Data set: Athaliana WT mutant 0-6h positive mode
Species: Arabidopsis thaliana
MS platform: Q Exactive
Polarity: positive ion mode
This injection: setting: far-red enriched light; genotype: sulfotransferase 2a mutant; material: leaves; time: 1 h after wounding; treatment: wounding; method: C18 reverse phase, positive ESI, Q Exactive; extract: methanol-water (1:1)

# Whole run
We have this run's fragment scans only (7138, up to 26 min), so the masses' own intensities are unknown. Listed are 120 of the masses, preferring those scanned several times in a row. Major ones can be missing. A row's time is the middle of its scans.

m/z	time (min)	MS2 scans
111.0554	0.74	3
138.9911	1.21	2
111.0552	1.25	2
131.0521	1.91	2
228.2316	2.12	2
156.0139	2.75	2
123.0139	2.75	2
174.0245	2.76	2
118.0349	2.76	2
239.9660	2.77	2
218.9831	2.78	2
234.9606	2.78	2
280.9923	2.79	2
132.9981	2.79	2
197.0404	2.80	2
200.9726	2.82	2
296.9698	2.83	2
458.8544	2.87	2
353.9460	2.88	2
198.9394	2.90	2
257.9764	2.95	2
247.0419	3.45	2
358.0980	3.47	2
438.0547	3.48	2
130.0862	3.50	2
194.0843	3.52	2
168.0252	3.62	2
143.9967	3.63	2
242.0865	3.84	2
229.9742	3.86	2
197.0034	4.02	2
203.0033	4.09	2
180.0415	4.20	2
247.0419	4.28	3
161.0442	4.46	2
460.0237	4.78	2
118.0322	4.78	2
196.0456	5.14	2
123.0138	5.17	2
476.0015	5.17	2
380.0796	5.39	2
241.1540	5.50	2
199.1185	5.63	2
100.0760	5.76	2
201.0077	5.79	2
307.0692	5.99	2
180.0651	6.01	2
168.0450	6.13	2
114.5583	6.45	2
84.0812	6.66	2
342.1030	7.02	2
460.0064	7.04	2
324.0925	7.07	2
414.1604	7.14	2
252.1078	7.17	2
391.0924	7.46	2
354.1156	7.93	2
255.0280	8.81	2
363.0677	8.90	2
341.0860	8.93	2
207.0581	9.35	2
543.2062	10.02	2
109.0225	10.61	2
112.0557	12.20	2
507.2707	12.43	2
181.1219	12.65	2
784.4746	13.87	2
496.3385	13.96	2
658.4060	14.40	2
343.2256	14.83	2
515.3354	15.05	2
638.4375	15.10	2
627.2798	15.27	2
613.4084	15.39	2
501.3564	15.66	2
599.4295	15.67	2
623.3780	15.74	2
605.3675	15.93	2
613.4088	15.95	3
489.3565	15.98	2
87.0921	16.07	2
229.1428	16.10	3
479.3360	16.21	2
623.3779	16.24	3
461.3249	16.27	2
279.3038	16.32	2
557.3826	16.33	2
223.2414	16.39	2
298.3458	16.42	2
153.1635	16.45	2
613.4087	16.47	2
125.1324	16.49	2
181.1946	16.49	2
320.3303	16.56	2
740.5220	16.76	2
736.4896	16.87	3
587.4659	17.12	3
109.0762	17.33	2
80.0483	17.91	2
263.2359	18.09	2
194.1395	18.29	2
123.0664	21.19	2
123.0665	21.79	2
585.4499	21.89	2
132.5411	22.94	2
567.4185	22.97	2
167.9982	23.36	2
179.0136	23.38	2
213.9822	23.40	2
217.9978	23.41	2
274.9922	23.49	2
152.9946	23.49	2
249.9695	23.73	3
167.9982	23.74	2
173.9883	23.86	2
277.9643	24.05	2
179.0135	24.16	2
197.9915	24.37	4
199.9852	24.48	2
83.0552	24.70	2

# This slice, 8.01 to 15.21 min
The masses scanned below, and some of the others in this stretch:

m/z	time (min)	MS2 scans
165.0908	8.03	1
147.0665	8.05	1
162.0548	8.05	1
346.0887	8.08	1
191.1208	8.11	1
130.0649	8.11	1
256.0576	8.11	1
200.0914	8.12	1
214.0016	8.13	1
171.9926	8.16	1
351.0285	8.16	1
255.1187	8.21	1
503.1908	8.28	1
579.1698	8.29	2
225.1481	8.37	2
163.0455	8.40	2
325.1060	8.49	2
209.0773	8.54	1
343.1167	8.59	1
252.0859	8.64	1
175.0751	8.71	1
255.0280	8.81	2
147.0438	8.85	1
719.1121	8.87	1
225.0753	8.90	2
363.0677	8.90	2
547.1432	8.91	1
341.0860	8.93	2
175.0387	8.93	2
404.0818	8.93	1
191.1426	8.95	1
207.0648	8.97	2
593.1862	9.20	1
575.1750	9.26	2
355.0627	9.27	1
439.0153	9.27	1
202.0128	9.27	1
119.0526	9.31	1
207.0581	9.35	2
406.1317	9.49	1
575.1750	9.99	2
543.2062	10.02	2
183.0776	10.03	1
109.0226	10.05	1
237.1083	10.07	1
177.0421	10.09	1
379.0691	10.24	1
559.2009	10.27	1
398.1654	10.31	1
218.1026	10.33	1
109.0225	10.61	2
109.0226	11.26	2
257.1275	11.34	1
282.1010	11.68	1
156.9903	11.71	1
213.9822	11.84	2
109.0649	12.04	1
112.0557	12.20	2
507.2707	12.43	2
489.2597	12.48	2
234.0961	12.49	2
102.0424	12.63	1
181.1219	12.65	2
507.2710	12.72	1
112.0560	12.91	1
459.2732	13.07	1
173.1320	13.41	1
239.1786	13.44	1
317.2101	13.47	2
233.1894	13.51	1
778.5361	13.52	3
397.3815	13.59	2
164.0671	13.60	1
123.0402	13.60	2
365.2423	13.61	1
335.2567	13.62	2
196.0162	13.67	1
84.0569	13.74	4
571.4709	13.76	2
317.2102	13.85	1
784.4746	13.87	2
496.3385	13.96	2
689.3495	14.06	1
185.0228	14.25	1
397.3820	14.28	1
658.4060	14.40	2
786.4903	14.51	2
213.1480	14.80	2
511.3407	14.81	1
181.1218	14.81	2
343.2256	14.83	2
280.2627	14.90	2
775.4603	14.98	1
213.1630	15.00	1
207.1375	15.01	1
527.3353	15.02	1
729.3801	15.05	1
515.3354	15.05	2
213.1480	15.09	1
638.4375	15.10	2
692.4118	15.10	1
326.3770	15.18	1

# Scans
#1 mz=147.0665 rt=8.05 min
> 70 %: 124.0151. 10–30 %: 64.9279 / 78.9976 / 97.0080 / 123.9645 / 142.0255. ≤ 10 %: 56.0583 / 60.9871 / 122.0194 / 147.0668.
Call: Ion formula probably C6H12NOS+. The selected precursor is its M+1 isotope peak.

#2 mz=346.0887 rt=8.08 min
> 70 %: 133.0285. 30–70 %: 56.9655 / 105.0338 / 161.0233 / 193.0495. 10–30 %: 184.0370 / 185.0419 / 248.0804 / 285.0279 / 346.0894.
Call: Probably not a sample metabolite as such: calcium adduct ion, CaC8H22N2O10+. Estimated probability 0.64.

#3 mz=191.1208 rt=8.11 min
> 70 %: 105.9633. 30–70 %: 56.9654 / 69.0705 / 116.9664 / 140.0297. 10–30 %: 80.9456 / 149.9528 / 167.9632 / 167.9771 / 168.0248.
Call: Ion formula probably C8H19N2OS+. This ion alone may not settle the call. Some main peaks are unassigned, so the spectrum may be mixed.

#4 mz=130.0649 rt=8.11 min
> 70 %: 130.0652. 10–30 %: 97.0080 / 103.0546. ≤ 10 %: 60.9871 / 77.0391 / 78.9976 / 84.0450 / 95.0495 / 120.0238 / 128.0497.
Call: The ion is C9H8N+.

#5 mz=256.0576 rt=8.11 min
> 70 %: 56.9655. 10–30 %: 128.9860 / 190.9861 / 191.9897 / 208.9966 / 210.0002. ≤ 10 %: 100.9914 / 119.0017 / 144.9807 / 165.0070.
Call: The ion is C9H15KNO5+. This ion alone may not settle the call. Some main peaks are unassigned, so the spectrum may be mixed.

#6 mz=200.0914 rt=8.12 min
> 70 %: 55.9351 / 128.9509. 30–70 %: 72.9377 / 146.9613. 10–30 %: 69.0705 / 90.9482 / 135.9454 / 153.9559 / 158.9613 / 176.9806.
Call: The ion is C9H14NO4+. This ion alone may not settle the call. Some main peaks are unassigned, so the spectrum may be mixed.

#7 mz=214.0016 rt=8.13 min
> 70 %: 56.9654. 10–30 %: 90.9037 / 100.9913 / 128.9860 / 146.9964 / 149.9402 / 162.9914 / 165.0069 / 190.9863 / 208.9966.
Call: Probably not a sample metabolite as such: calcium adduct ion, CaC6H8NO5+. Estimated probability 0.94.

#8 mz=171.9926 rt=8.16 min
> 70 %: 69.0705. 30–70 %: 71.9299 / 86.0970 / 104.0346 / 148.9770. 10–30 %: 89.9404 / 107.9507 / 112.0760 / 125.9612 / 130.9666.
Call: Reads as inorganic or metal-containing ion. A better scan would help confirm this. Estimated probability 0.78.

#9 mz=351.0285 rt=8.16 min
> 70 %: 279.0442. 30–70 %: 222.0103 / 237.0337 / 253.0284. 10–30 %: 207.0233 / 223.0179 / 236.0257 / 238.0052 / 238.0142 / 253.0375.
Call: Ranked ion formulas (unconfirmed): C14H11N2O7S+ 0.08. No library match.

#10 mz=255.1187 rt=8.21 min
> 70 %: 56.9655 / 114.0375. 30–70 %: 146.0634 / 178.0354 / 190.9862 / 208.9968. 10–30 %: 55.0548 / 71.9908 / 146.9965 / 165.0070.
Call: Fragments with one fitting formula: 55.0548 C4H7+. No formula scored well. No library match.

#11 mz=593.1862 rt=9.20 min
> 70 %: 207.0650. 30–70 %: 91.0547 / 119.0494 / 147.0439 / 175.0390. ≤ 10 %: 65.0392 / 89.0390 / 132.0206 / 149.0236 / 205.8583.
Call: [M+H]+ of C28H32O14; probably Disinapoyl Hexoside, COc1cc(C=CC(=O)OC2OC(CO)C(O)C(O)C2OC(=O)C=Cc2cc(OC)c(O)c(OC)c2)cc(OC)c1O or a near isomer. Estimated probability 0.80. Class: Cinnamic acids and derivatives.
Chance of each structure for C28H32O14 [M+H]+:
  Disinapoyl Hexoside, COc1cc(C=CC(=O)OC2OC(CO)C(O)C(O)C2OC(=O)C=Cc2cc(OC)c(O)c(OC)c2)cc(OC)c1O, p=27%
  COc1cc(C=CC(=O)OC2OC(CO)C(O)C(OC(=O)C=Cc3cc(OC)c(O)c(OC)c3)C2O)cc(OC)c1O, p=9%
  COc1cc(C=CC(=O)OCC2OC(OC(=O)C=Cc3cc(OC)c(O)c(OC)c3)C(O)C(O)C2O)cc(OC)c1O, p=7%
  COc1cc(C=CC(=O)C(O)(C(=O)C=Cc2cc(OC)c(O)c(OC)c2)C(O)C(O)C(O)C(O)C=O)cc(OC)c1O, p=3%
  not listed, p=54%
Peaks:
  65.0392: C5H5+
  89.0390: C7H5+
  91.0547: C7H7+
  119.0494: C8H7O+
  147.0439: C9H7O2+
  175.0390: C10H7O3+
  207.0650: C11H11O4+

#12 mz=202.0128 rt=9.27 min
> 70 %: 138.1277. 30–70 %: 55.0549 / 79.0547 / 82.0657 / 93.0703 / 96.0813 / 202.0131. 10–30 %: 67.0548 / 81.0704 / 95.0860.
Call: No formula scored well. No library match.

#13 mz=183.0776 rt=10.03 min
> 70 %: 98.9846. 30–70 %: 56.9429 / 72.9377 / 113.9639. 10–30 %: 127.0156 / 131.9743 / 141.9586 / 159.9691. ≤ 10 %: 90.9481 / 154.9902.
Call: The ion is C11H12NaO+. This ion alone may not settle the call. Some main peaks are unassigned, so the spectrum may be mixed.

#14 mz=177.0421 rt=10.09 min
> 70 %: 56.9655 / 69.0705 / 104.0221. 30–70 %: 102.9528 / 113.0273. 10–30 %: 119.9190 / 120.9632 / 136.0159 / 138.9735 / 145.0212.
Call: Losses from the precursor: CH2O2 + H2O to 113.0273. Fragments with one fitting formula: 69.0705 C5H9+. No formula scored well. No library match.

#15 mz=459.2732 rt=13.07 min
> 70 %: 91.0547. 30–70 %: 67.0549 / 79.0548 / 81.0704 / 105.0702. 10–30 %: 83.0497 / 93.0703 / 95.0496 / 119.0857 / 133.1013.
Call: Ion formula probably C27H39O6+. Estimated probability 0.80.
Peaks:
  67.0549: C5H7+
  79.0548: C6H7+
  81.0704: C6H9+
  83.0497: C5H7O+
  91.0547: C7H7+
  93.0703: C7H9+
  95.0496: C6H7O+
  105.0702: C8H9+
  119.0857: C9H11+
  133.1013: C10H13+

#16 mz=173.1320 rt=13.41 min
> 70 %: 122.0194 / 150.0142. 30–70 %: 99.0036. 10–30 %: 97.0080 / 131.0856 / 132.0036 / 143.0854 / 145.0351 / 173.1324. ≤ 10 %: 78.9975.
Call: Ion formula probably C13H17+. This spectrum alone may not be enough to confirm it. Some main peaks are unassigned, so the spectrum may be mixed.

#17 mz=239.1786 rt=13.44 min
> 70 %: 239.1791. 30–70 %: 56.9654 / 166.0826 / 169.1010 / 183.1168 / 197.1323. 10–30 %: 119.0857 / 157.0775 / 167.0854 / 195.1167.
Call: The ion is C18H23+. This ion alone may not settle the call. Estimated probability 0.91.
Peaks:
  119.0857: C9H11+ loss of C9H12
  169.1010: C13H13+ loss of C5H10
  183.1168: C14H15+ loss of C4H8
  195.1167: C15H15+ loss of C3H8
  197.1323: C15H17+ loss of C3H6
  239.1791: C18H23+ (precursor)

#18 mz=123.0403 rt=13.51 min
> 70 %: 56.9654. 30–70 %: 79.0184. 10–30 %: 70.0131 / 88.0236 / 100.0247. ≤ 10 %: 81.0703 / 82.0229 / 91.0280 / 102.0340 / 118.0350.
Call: No formula scored well. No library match.

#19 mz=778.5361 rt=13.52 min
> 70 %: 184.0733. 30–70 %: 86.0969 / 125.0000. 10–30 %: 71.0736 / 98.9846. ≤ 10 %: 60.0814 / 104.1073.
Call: Ion formula probably C42H78NNaO8P+. This ion alone may not settle the call. Estimated probability 0.78.
Peaks:
  60.0814: C3H10N+
  86.0969: C5H12N+

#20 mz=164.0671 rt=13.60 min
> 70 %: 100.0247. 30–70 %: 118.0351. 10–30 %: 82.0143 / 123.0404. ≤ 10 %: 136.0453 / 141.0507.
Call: Probably not a sample metabolite as such: magnesium adduct ion, MgC6H10N3O+. Estimated probability 0.56.

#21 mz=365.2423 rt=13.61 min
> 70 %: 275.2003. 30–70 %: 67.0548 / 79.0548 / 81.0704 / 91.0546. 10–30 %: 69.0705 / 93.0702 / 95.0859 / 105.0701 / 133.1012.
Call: Ion formula probably C20H33N2O4+. Estimated probability 0.81.
Peaks:
  67.0548: C5H7+
  69.0705: C5H9+
  79.0548: C6H7+
  81.0704: C6H9+
  91.0546: C7H7+
  93.0702: C7H9+
  95.0859: C7H11+
  105.0701: C8H9+
  133.1012: C10H13+

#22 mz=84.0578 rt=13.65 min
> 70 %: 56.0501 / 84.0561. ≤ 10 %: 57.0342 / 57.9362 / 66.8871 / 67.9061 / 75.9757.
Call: Fragments with one fitting formula: 57.0342 C3H5O+, 56.0501 C3H6N+. No formula scored well. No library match.

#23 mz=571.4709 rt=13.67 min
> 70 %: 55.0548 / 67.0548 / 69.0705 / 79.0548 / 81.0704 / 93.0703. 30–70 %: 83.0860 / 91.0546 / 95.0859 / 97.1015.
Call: Ion formula probably C37H63O4+. Estimated probability 0.73.
Peaks:
  55.0548: C4H7+
  67.0548: C5H7+
  69.0705: C5H9+
  79.0548: C6H7+
  81.0704: C6H9+
  83.0860: C6H11+
  91.0546: C7H7+
  93.0703: C7H9+
  95.0859: C7H11+
  97.1015: C7H13+

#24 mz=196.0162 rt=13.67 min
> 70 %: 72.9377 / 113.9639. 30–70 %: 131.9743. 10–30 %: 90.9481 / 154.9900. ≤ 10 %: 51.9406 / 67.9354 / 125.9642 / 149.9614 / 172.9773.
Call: Reads as inorganic or metal-containing ion. Estimated probability 0.80.

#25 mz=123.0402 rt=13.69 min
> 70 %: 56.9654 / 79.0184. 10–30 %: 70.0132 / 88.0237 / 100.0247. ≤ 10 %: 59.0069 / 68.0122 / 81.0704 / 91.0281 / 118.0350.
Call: No formula scored well. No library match.

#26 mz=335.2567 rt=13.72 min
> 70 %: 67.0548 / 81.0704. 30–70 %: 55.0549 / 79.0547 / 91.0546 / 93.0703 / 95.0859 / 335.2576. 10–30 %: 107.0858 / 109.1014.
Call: A weak lead: MG 18:3, C21H36O4, [M+H-H2O]+. Estimated probability 0.59.
Peaks:
  55.0549: C4H7+
  67.0548: C5H7+
  79.0547: C6H7+
  81.0704: C6H9+
  91.0546: C7H7+
  93.0703: C7H9+
  95.0859: C7H11+
  107.0858: C8H11+
  109.1014: C8H13+
  335.2576: C21H35O3+ (precursor)

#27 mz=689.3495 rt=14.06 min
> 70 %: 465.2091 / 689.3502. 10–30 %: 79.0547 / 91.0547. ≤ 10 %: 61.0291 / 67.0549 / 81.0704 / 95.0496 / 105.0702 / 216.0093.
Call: Likely formula C35H54O12 ([M+Na]+, ion C35H54NaO12+). Estimated probability 0.78.
Peaks:
  61.0291: C2H5O2+
  67.0549: C5H7+
  79.0547: C6H7+
  81.0704: C6H9+
  91.0547: C7H7+
  95.0496: C6H7O+
  105.0702: C8H9+
  465.2091: C22H34NaO9+
  689.3502: C35H54NaO12+ (precursor)

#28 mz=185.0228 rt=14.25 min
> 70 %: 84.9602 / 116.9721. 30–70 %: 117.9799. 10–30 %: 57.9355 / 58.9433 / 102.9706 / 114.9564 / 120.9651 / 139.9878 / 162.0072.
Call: Reads as inorganic or metal-containing ion. Estimated probability 0.80.

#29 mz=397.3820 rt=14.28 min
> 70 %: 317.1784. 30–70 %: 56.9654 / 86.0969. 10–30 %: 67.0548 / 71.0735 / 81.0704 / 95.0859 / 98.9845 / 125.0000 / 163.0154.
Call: Fragments with one fitting formula: 95.0859 C7H11+, 86.0969 C5H12N+, 81.0704 C6H9+, 67.0548 C5H7+. No formula scored well. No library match.

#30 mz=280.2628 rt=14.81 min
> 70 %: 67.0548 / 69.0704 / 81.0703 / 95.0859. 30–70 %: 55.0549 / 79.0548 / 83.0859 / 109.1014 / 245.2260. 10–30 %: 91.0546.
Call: A weak lead: FA 18:2 amide, C18H33NO, [M+H]+. Estimated probability 0.65.
Peaks:
  55.0549: C4H7+
  67.0548: C5H7+
  69.0704: C5H9+
  79.0548: C6H7+
  81.0703: C6H9+ loss of C12H25NO
  83.0859: C6H11+ loss of C12H23NO
  91.0546: C7H7+
  95.0859: C7H11+ loss of C11H23NO
  109.1014: C8H13+ loss of C10H21NO

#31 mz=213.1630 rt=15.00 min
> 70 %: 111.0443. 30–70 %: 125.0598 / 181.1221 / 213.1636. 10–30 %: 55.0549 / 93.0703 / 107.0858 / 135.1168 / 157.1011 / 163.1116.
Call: Ion formula probably C16H21+. Possibly formed in the source. Estimated probability 0.85.
Peaks:
  55.0549: C4H7+ loss of C12H14
  93.0703: C7H9+ loss of C9H12
  107.0858: C8H11+ loss of C8H10
  135.1168: C10H15+ loss of C6H6
  157.1011: C12H13+ loss of C4H8
  213.1636: C16H21+ (precursor)

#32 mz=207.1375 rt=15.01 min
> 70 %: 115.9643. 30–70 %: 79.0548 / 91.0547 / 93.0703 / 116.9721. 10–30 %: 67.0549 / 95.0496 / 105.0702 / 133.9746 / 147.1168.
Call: Ion formula probably C13H19O2+. Estimated probability 0.65.
Peaks:
  67.0549: C5H7+ loss of C8H12O2
  79.0548: C6H7+ loss of C7H12O2
  91.0547: C7H7+ loss of C6H12O2
  93.0703: C7H9+ loss of C6H10O2
  95.0496: C6H7O+ loss of C7H12O
  105.0702: C8H9+ loss of C5H10O2
  147.1168: C11H15+ loss of C2H4O2

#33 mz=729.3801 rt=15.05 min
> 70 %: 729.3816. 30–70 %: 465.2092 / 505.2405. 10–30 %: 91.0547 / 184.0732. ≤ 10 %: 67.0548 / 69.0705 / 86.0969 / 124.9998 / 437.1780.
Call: Fragments with one fitting formula: 91.0547 C7H7+, 86.0969 C5H12N+, 69.0705 C5H9+, 67.0548 C5H7+. Possible markers: 91.0547 (benzyl or tropylium). Ranked ion formulas (unconfirmed): C35H57N2O14+ 0.09. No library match.

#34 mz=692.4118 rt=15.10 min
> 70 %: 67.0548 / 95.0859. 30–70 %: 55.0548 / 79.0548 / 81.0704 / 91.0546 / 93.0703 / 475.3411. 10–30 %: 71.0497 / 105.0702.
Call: Fragments with one fitting formula: 105.0702 C8H9+, 95.0859 C7H11+, 93.0703 C7H9+, 91.0546 C7H7+, 81.0704 C6H9+, 79.0548 C6H7+, 71.0497 C4H7O+, 67.0548 C5H7+, 55.0548 C4H7+. Possible markers: 91.0546 (benzyl or tropylium). Ranked ion formulas (unconfirmed): C39H59NNaO8+ 0.08. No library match.

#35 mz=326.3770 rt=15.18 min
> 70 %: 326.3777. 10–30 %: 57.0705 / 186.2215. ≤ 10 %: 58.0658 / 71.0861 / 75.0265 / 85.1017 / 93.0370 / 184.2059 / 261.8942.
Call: [M]+ of C22H48N; probably Didecyl-dimethylammonium, CCCCCCCCCC[N+](C)(C)CCCCCCCCCC or a near isomer. Estimated probability 0.80.
Chance of each structure for C22H48N [M]+:
  Didecyl-dimethylammonium, CCCCCCCCCC[N+](C)(C)CCCCCCCCCC, p=47%
  not listed, p=53%
Peaks:
  57.0705: C4H9+
  58.0658: C3H8N+
  71.0861: C5H11+
  85.1017: C6H13+
  184.2059: C12H26N+ loss of C10H22
  186.2215: C12H28N+ loss of C10H20
  326.3777: C22H48N+ (precursor)

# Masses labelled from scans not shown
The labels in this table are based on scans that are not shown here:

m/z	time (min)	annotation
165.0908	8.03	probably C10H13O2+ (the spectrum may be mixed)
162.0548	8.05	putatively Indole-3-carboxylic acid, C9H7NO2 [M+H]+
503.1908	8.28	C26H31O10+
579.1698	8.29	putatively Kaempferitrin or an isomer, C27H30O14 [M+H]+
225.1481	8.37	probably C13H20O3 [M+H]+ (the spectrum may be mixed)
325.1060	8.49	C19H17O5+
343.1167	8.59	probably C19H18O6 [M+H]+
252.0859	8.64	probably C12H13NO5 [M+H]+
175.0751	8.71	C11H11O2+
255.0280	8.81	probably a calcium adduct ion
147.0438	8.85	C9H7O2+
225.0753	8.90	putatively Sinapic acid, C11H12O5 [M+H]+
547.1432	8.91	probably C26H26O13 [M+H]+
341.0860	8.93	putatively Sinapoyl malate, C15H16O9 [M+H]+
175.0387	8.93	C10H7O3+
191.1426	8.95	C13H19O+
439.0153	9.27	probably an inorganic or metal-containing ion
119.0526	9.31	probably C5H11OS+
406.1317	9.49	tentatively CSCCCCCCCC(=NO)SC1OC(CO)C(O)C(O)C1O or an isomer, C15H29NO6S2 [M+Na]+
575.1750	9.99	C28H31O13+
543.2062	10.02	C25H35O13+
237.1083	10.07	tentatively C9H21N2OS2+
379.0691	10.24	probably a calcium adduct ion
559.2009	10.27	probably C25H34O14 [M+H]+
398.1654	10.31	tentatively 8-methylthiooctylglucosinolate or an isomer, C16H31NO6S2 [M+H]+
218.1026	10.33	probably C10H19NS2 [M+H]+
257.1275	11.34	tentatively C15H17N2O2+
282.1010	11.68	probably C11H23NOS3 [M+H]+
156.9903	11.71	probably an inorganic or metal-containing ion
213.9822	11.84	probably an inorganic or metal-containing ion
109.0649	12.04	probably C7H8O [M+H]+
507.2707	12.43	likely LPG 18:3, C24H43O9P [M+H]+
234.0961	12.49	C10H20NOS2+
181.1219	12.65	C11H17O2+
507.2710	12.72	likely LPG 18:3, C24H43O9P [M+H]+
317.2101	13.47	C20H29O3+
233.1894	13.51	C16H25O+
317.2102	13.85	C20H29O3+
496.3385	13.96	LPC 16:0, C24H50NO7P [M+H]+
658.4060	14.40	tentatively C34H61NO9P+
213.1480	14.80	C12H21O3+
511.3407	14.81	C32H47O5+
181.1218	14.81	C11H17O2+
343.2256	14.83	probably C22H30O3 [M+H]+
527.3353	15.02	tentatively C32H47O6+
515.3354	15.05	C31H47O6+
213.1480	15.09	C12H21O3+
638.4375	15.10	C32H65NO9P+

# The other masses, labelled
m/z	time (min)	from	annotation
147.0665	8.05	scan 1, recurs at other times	perhaps an isotope peak of C6H12NOS+ (perhaps background, or a peak's tail)
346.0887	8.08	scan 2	probably a calcium adduct ion
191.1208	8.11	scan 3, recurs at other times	tentatively C8H19N2OS+ (the spectrum may be mixed) (perhaps background, or a peak's tail)
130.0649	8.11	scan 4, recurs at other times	probably C9H8N+ (perhaps background, or a peak's tail)
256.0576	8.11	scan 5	probably C9H15KNO5+ (the spectrum may be mixed)
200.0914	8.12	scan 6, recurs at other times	probably C9H14NO4+ (the spectrum may be mixed) (perhaps background, or a peak's tail)
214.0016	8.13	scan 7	probably a calcium adduct ion
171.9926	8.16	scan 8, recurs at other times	probably an inorganic or metal-containing ion (perhaps background, or a peak's tail)
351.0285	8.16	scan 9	unlabelled
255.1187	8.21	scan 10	unlabelled
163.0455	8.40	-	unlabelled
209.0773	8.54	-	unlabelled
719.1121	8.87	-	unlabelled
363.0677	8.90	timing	probably [M+Na]+ of the molecule that gives 341.0860 (putatively Sinapoyl malate)
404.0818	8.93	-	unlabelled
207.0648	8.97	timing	probably [M+H-H2O]+ of the molecule that gives 225.0753 (putatively Sinapic acid)
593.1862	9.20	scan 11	likely Disinapoyl Hexoside or an isomer, C28H32O14 [M+H]+
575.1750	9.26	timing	probably [M+H-H2O]+ of the molecule that gives 593.1862 (likely Disinapoyl Hexoside or an isomer)
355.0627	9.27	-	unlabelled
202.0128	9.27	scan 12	unlabelled
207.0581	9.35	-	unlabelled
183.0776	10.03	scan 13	probably C11H12NaO+ (the spectrum may be mixed)
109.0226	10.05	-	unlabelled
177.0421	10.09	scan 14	unlabelled
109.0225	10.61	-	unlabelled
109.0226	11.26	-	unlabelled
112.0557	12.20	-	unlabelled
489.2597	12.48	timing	probably [M+H-H2O]+ of the molecule that gives 507.2707 (likely LPG 18:3)
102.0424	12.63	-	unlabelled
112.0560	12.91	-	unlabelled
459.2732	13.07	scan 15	tentatively C27H39O6+
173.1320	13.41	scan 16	tentatively C13H17+ (the spectrum may be mixed)
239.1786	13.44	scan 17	probably C18H23+
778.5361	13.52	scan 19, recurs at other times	tentatively C42H78NNaO8P+ (perhaps background, or a peak's tail)
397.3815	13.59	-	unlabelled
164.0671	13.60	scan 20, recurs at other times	probably a magnesium adduct ion (perhaps background, or a peak's tail)
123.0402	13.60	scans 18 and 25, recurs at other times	unlabelled (perhaps background, or a peak's tail)
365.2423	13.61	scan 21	tentatively C20H33N2O4+
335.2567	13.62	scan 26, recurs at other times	tentatively MG 18:3, C21H36O4 [M+H-H2O]+ (perhaps background, or a peak's tail)
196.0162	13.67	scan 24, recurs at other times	probably an inorganic or metal-containing ion (perhaps background, or a peak's tail)
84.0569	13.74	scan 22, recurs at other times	unlabelled (perhaps background, or a peak's tail)
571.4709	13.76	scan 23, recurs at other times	tentatively C37H63O4+ (perhaps background, or a peak's tail)
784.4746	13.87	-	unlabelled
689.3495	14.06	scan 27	probably C35H54O12 [M+Na]+
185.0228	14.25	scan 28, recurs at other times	probably an inorganic or metal-containing ion (perhaps background, or a peak's tail)
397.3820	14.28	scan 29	unlabelled
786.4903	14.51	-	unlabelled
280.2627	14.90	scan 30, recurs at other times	tentatively FA 18:2 amide, C18H33NO [M+H]+ (perhaps background, or a peak's tail)
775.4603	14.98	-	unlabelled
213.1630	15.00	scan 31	tentatively C16H21+
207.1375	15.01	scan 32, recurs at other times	tentatively C13H19O2+ (perhaps background, or a peak's tail)
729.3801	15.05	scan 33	unlabelled
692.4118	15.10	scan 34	unlabelled
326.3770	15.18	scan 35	likely Didecyl-dimethylammonium or an isomer, C22H48N [M]+, usually a lab contaminant

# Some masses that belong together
- At 8.90 min, 2 masses probably come from one molecule, putatively Sinapic acid (C11H12O5): 225.0753 [M+H]+ and 207.0648 [M+H-H2O]+.
- At 8.93 min, 2 masses probably come from one molecule, putatively Sinapoyl malate (C15H16O9): 341.0860 [M+H]+ and 363.0677 [M+Na]+.
- At 9.20 min, 2 masses probably come from one molecule, likely Disinapoyl Hexoside or an isomer (C28H32O14): 593.1862 [M+H]+ and 575.1750 [M+H-H2O]+.
- At 12.43 min, 2 masses probably come from one molecule, likely LPG 18:3 (C24H43O9P): 507.2707 [M+H]+ and 489.2597 [M+H-H2O]+.